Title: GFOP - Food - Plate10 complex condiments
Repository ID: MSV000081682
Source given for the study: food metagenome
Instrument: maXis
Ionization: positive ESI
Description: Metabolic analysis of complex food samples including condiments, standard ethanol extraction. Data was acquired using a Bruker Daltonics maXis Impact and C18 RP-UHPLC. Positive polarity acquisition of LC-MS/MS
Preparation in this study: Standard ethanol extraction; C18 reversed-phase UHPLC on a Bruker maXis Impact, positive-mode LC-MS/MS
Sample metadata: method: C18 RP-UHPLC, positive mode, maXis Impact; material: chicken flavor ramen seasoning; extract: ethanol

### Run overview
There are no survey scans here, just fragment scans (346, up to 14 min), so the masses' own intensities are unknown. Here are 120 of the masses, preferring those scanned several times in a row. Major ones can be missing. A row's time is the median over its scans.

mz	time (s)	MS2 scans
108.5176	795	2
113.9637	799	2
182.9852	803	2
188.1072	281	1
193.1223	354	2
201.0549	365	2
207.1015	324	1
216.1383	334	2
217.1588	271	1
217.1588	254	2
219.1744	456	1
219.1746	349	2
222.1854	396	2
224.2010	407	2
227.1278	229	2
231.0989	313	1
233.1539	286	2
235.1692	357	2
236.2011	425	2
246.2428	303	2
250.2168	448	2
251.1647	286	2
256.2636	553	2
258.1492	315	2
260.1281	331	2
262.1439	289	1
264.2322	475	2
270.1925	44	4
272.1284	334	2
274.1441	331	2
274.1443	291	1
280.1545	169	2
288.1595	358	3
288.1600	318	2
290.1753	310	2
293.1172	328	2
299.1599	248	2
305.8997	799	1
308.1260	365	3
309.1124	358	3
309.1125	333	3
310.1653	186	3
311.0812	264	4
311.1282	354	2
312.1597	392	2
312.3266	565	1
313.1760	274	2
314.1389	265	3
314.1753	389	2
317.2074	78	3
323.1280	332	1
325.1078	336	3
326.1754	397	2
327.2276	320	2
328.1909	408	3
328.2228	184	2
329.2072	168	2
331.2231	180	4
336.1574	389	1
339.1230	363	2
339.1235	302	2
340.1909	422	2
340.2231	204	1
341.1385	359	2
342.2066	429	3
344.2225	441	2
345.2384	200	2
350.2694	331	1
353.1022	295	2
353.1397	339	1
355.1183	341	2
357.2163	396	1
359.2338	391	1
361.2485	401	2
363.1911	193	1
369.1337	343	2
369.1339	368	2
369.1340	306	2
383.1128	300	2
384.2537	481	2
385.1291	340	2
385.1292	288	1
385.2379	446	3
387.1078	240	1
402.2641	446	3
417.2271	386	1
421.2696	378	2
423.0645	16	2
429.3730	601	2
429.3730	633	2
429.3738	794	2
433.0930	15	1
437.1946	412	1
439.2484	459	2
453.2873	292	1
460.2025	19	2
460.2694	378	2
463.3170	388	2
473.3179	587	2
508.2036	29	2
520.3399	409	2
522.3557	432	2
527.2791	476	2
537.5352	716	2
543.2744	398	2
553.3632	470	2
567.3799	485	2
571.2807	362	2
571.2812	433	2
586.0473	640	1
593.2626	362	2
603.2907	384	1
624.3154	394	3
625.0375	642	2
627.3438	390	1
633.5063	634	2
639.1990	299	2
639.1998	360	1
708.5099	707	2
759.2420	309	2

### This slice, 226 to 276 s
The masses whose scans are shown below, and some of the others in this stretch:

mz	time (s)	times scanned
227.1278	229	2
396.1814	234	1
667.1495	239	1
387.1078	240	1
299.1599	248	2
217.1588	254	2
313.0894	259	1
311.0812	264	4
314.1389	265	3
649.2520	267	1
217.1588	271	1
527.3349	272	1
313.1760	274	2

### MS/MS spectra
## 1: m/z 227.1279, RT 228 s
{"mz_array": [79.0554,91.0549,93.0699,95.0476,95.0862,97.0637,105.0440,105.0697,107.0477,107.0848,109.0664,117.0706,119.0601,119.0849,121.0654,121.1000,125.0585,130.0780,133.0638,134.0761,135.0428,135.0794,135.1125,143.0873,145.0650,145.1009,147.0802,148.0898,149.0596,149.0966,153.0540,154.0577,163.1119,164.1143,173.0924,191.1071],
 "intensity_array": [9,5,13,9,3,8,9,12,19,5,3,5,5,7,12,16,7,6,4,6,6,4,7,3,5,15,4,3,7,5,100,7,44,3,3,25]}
C12H19O4+; most likely C12H18O4 as [M+H]+. No structure assigned. Confidence 0.96.
Peaks:
  m/z 91.0549 C7H7+ (C5H12O4 lost)
  m/z 93.0699 C7H9+ (C5H10O4 lost)
  m/z 105.0697 C8H9+ (C4H10O4 lost)
  m/z 107.0848 C8H11+ (C4H8O4 lost)
  m/z 117.0706 C9H9+
  m/z 119.0849 C9H11+ (C3H8O4 lost)
  m/z 121.0654 C8H9O+ (C4H10O3 lost)
  m/z 145.0650 C10H9O+
  m/z 145.1009 C11H13+
  m/z 147.0802 C10H11O+
  m/z 149.0596 C9H9O2+
  m/z 149.0966 C10H13O+ (C2H6O3 lost)
  m/z 153.0540 C8H9O3+ (C4H10O lost)
  m/z 163.1119 C11H15O+ (CH2O2 + H2O lost)
  m/z 191.1071 C12H15O2+ (2 H2O lost)

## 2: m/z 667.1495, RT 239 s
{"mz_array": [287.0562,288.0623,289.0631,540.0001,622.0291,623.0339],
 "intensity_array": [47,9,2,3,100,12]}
Composition C29H31O18+; not identified further. This scan alone may not settle the call. Some main peaks are unassigned, so the spectrum may be mixed.

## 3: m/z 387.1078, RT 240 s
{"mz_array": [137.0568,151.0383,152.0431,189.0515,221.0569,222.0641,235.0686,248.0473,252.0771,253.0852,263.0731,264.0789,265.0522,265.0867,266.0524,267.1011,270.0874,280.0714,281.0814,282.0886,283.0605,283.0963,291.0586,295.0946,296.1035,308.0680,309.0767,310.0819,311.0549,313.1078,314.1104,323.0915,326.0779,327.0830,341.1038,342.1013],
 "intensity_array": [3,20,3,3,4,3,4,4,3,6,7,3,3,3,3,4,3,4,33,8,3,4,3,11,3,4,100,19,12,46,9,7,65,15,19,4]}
C20H19O8+; most likely C20H18O8 as [M+H]+. No structure assigned. Confidence 0.95.
Peaks:
  m/z 151.0383 C8H7O3+
  m/z 253.0852 C16H13O3+ (C4H6O5 lost)
  m/z 281.0814 C17H13O4+ (C3H6O4 lost)
  m/z 309.0767 C18H13O5+ (C2H6O3 lost)
  m/z 311.0549 C17H11O6+ (C3H8O2 lost)
  m/z 313.1078 C18H17O5+ (C2H2O3 lost)
  m/z 323.0915 C19H15O5+ (CH2O2 + H2O lost)
  m/z 326.0779 C18H14O6+•

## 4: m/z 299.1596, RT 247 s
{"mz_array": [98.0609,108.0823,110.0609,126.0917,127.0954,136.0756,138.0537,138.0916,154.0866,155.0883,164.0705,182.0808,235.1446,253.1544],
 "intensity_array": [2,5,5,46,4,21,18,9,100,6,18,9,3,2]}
Ranked ion formulas (unconfirmed): C14H23N2O5+, score 0.70. Top candidate: [M+H]+ of C14H22N2O5. Assuming C14H23N2O5+: assigned ions: 182.0808 C9H12NO3+, 164.0705 C9H10NO2+, 154.0866 C8H12NO2+, 138.0916 C8H12NO+, 136.0756 C8H10NO+, 126.0917 C7H12NO+, 110.0609 C6H8NO+. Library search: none.

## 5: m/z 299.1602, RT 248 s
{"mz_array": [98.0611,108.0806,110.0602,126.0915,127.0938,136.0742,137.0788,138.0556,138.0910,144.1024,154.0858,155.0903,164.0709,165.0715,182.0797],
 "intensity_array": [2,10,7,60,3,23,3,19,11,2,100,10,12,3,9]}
Ranked ion formulas (unconfirmed): C14H23N2O5+, score 0.62. Top candidate: [M+H]+ of C14H22N2O5. Assuming C14H23N2O5+: fragment formulas: 164.0709 C9H10NO2+, 154.0858 C8H12NO2+, 138.0910 C8H12NO+, 138.0556 C7H8NO2+, 126.0915 C7H12NO+, 110.0602 C6H8NO+, 108.0806 C7H10N+. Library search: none.

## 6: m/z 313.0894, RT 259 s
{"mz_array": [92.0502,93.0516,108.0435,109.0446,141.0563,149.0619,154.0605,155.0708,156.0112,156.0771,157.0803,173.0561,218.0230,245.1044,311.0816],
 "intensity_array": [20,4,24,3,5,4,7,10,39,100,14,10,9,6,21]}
Low-mass fragments fit 173.0561 C6H9N2O4+, 156.0771 C6H10N3O2+, 154.0605 C6H8N3O2+. No formula scored well. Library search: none.

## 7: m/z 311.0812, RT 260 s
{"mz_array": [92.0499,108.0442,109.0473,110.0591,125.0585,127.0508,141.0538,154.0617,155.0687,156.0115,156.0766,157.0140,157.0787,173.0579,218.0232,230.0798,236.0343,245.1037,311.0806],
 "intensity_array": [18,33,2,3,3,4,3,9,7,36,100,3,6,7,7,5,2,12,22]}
[M+H]+ of C12H14N4O4S, probably Sulfadimethoxine, COc1cc(NS(=O)(=O)c2ccc(N)cc2)nc(OC)n1. Confidence 0.79. Class: Benzene and substituted derivatives.
Structure candidates for C12H14N4O4S [M+H]+, most likely first:
  Sulfadimethoxine, COc1cc(NS(=O)(=O)c2ccc(N)cc2)nc(OC)n1, p=79%
  sulphamoprine, COc1cc(OC)nc(NS(=O)(=O)c2ccc(N)cc2)n1, p=9%
  Sulfadoxine, COc1ncnc(NS(=O)(=O)c2ccc(N)cc2)c1OC, p=5%
  not listed, p=7%
Peaks:
  m/z 92.0499 C6H6N+ from *c1ccc(N)cc1
  m/z 108.0442 C6H6NO+
  m/z 127.0508 C5H7N2O2+ (C7H8N2O2S lost)
  m/z 154.0617 C6H8N3O2+ from *Nc1cc(OC)nc(OC)n1
  m/z 156.0115 C6H6NO2S+ from *S(=O)(=O)c1ccc(N)cc1
  m/z 156.0766 C6H10N3O2+ from *Nc1cc(OC)nc(OC)n1
  m/z 218.0232 C6H8N3O4S+ from *S(=O)(=O)Nc1cc(OC)nc(OC)n1
  m/z 245.1037 C12H13N4O2+ (H2O2S lost)
  m/z 311.0806 C12H15N4O4S+ (precursor)

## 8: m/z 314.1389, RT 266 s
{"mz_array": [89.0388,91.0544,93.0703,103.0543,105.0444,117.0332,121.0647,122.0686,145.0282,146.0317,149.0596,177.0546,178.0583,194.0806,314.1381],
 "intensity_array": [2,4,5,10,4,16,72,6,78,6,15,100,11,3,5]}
Neutral formula C18H19NO4 ([M+H]+); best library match feruloyltyramine, SMILES COc1cc(C=CC(=O)NCCc2ccc(O)cc2)ccc1O. Class: Benzenoids > Phenols.
Peaks:
  m/z 89.0388 C7H5+
  m/z 91.0544 C7H7+ benzyl/tropylium
  m/z 93.0703 C7H9+
  m/z 103.0543 C8H7+
  m/z 117.0332 C8H5O+ (C10H15NO3 lost)
  m/z 121.0647 C8H9O+ from *CCc1ccc(O)cc1
  m/z 145.0282 C9H5O2+ (C9H15NO2 lost)
  m/z 149.0596 C9H9O2+ from *C=Cc1ccc(O)c(OC)c1
  m/z 177.0546 C10H9O3+ feruloyl acylium
  m/z 194.0806 C10H12NO3+ from *NC(=O)C=Cc1ccc(O)c(OC)c1
  m/z 314.1381 C18H20NO4+ (precursor)

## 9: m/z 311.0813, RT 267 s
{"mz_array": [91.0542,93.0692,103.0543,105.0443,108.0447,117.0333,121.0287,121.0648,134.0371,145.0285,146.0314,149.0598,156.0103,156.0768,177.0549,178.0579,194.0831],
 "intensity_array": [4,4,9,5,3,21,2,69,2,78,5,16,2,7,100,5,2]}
Tentatively Sulfadimethoxine, COc1cc(NS(=O)(=O)c2ccc(N)cc2)nc(OC)n1 or a related isomer (C12H14N4O4S, [M+H]+). Confidence 0.53.
Structure candidates for C12H14N4O4S [M+H]+, most likely first:
  Sulfadimethoxine, COc1cc(NS(=O)(=O)c2ccc(N)cc2)nc(OC)n1, p=23%
  sulphamoprine, COc1cc(OC)nc(NS(=O)(=O)c2ccc(N)cc2)n1, p=6%
  not listed, p=71%
Peaks:
  m/z 103.0543 C8H7+
  m/z 105.0443 C6H5N2+
  m/z 117.0333 C8H5O+ (C4H10N4O3S lost)
  m/z 121.0648 C8H9O+ (C4H6N4O3S lost)
  m/z 145.0285 C9H5O2+ (C3H10N4O2S lost)
  m/z 149.0598 C9H9O2+ (C3H6N4O2S lost)
  m/z 156.0768 C6H10N3O2+ (C6H5NO2S lost)
  m/z 177.0549 C10H9O3+ (C2H6N4OS lost)

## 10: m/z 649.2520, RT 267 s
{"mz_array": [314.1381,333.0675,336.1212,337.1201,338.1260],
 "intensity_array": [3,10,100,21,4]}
Appears at about the same time as scan 8, and the two masses fit one molecule, C18H19NO4, as [M+H]+ there and [2M+Na]+ here. So this ion is probably C36H38N2NaO8+.
Peaks:
  m/z 336.1212 C18H19NNaO4+
  m/z 337.1201 C22H18NaO2+

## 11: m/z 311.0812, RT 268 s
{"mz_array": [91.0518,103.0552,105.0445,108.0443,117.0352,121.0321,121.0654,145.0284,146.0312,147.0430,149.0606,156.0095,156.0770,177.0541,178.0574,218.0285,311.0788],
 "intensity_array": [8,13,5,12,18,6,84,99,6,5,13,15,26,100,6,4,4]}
Tentatively Sulfadimethoxine, COc1cc(NS(=O)(=O)c2ccc(N)cc2)nc(OC)n1 or a related isomer (C12H14N4O4S, [M+H]+). Confidence 0.53.
Structure candidates for C12H14N4O4S [M+H]+, most likely first:
  Sulfadimethoxine, COc1cc(NS(=O)(=O)c2ccc(N)cc2)nc(OC)n1, p=23%
  sulphamoprine, COc1cc(OC)nc(NS(=O)(=O)c2ccc(N)cc2)n1, p=6%
  not listed, p=71%
Peaks:
  m/z 105.0445 C6H5N2+
  m/z 108.0443 C6H6NO+
  m/z 121.0321 C4H9O2S+ (C8H6N4O2 lost)
  m/z 121.0654 C8H9O+ (C4H6N4O3S lost)
  m/z 145.0284 C9H5O2+ (C3H10N4O2S lost)
  m/z 156.0095 C4H4N4OS+•
  m/z 156.0770 C6H10N3O2+ (C6H5NO2S lost)
  m/z 177.0541 C10H9O3+ (C2H6N4OS lost)
  m/z 311.0788 C12H15N4O4S+ (precursor)

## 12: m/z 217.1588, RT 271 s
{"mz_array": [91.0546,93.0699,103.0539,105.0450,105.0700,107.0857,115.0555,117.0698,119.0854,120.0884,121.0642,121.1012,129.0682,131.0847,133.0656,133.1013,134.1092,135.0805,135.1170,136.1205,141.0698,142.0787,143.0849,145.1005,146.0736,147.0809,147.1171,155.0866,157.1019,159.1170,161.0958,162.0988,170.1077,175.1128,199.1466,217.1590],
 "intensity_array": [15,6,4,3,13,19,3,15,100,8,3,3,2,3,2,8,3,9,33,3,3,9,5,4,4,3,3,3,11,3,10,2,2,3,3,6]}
Composition C15H21O+; not identified further. Confidence 1.00. Class: Prenol lipids.
Peaks:
  m/z 91.0546 C7H7+ (C8H14O lost)
  m/z 93.0699 C7H9+ (C8H12O lost)
  m/z 103.0539 C8H7+ (C7H14O lost)
  m/z 105.0700 C8H9+ (C7H12O lost)
  m/z 107.0857 C8H11+ (C7H10O lost)
  m/z 117.0698 C9H9+ (C6H12O lost)
  m/z 119.0854 C9H11+ (C6H10O lost)
  m/z 133.1013 C10H13+ (C5H8O lost)
  m/z 135.0805 C9H11O+ (C6H10 lost)
  m/z 135.1170 C10H15+ (C5H6O lost)
  m/z 143.0849 C11H11+ (C4H10O lost)
  m/z 157.1019 C12H13+ (C3H8O lost)
  m/z 161.0958 C11H13O+ (C4H8 lost)
  m/z 217.1590 C15H21O+ (precursor)

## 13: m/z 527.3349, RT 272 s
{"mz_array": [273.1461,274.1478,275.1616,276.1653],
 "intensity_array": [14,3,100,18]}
Composition C30H48NaO6+; not identified further. Confidence 0.95.
Peaks:
  m/z 273.1461 C15H22NaO3+
  m/z 275.1616 C15H24NaO3+

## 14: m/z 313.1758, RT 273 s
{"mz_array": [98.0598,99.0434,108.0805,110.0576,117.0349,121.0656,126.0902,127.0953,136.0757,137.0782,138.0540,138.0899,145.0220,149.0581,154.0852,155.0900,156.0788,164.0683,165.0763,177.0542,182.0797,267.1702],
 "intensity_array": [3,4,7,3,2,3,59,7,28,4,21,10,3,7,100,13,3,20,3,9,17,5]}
Low-mass fragments fit 136.0757 C8H10NO+, 108.0805 C7H10N+. Often a marker: 136.0757 (tyrosine immonium); isomers are possible. No formula scored well. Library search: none.

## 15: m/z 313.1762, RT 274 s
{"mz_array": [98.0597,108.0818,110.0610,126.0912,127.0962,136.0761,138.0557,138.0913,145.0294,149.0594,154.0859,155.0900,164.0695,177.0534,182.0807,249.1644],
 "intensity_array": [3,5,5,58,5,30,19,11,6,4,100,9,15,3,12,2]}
Ranked ion formulas (unconfirmed): C15H25N2O5+, score 0.89. Top candidate: [M+H]+ of C15H24N2O5. Assuming C15H25N2O5+: assigned product ions: 182.0807 C9H12NO3+, 164.0695 C9H10NO2+, 154.0859 C8H12NO2+, 138.0913 C8H12NO+, 138.0557 C7H8NO2+, 136.0761 C8H10NO+, 126.0912 C7H12NO+. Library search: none.

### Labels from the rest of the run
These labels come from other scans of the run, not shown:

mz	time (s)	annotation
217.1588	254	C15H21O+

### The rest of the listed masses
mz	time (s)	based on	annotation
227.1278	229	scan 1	probably C12H18O4 [M+H]+
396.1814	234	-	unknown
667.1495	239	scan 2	probably C29H31O18+ (the spectrum may be mixed)
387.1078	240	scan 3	probably C20H18O8 [M+H]+
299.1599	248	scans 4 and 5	unknown
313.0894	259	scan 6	unknown
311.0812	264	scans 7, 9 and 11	likely Sulfadimethoxine, C12H14N4O4S [M+H]+, often an added standard
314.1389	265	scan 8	putatively feruloyltyramine, C18H19NO4 [M+H]+
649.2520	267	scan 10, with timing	probably [2M+Na]+ of the molecule that gives 314.1389 (putatively feruloyltyramine)
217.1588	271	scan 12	C15H21O+
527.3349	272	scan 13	C30H48NaO6+
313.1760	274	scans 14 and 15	unknown

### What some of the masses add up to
- At 265 s, 2 masses probably come from one molecule, putatively feruloyltyramine (C18H19NO4): 314.1389 [M+H]+ and 649.2520 [2M+Na]+.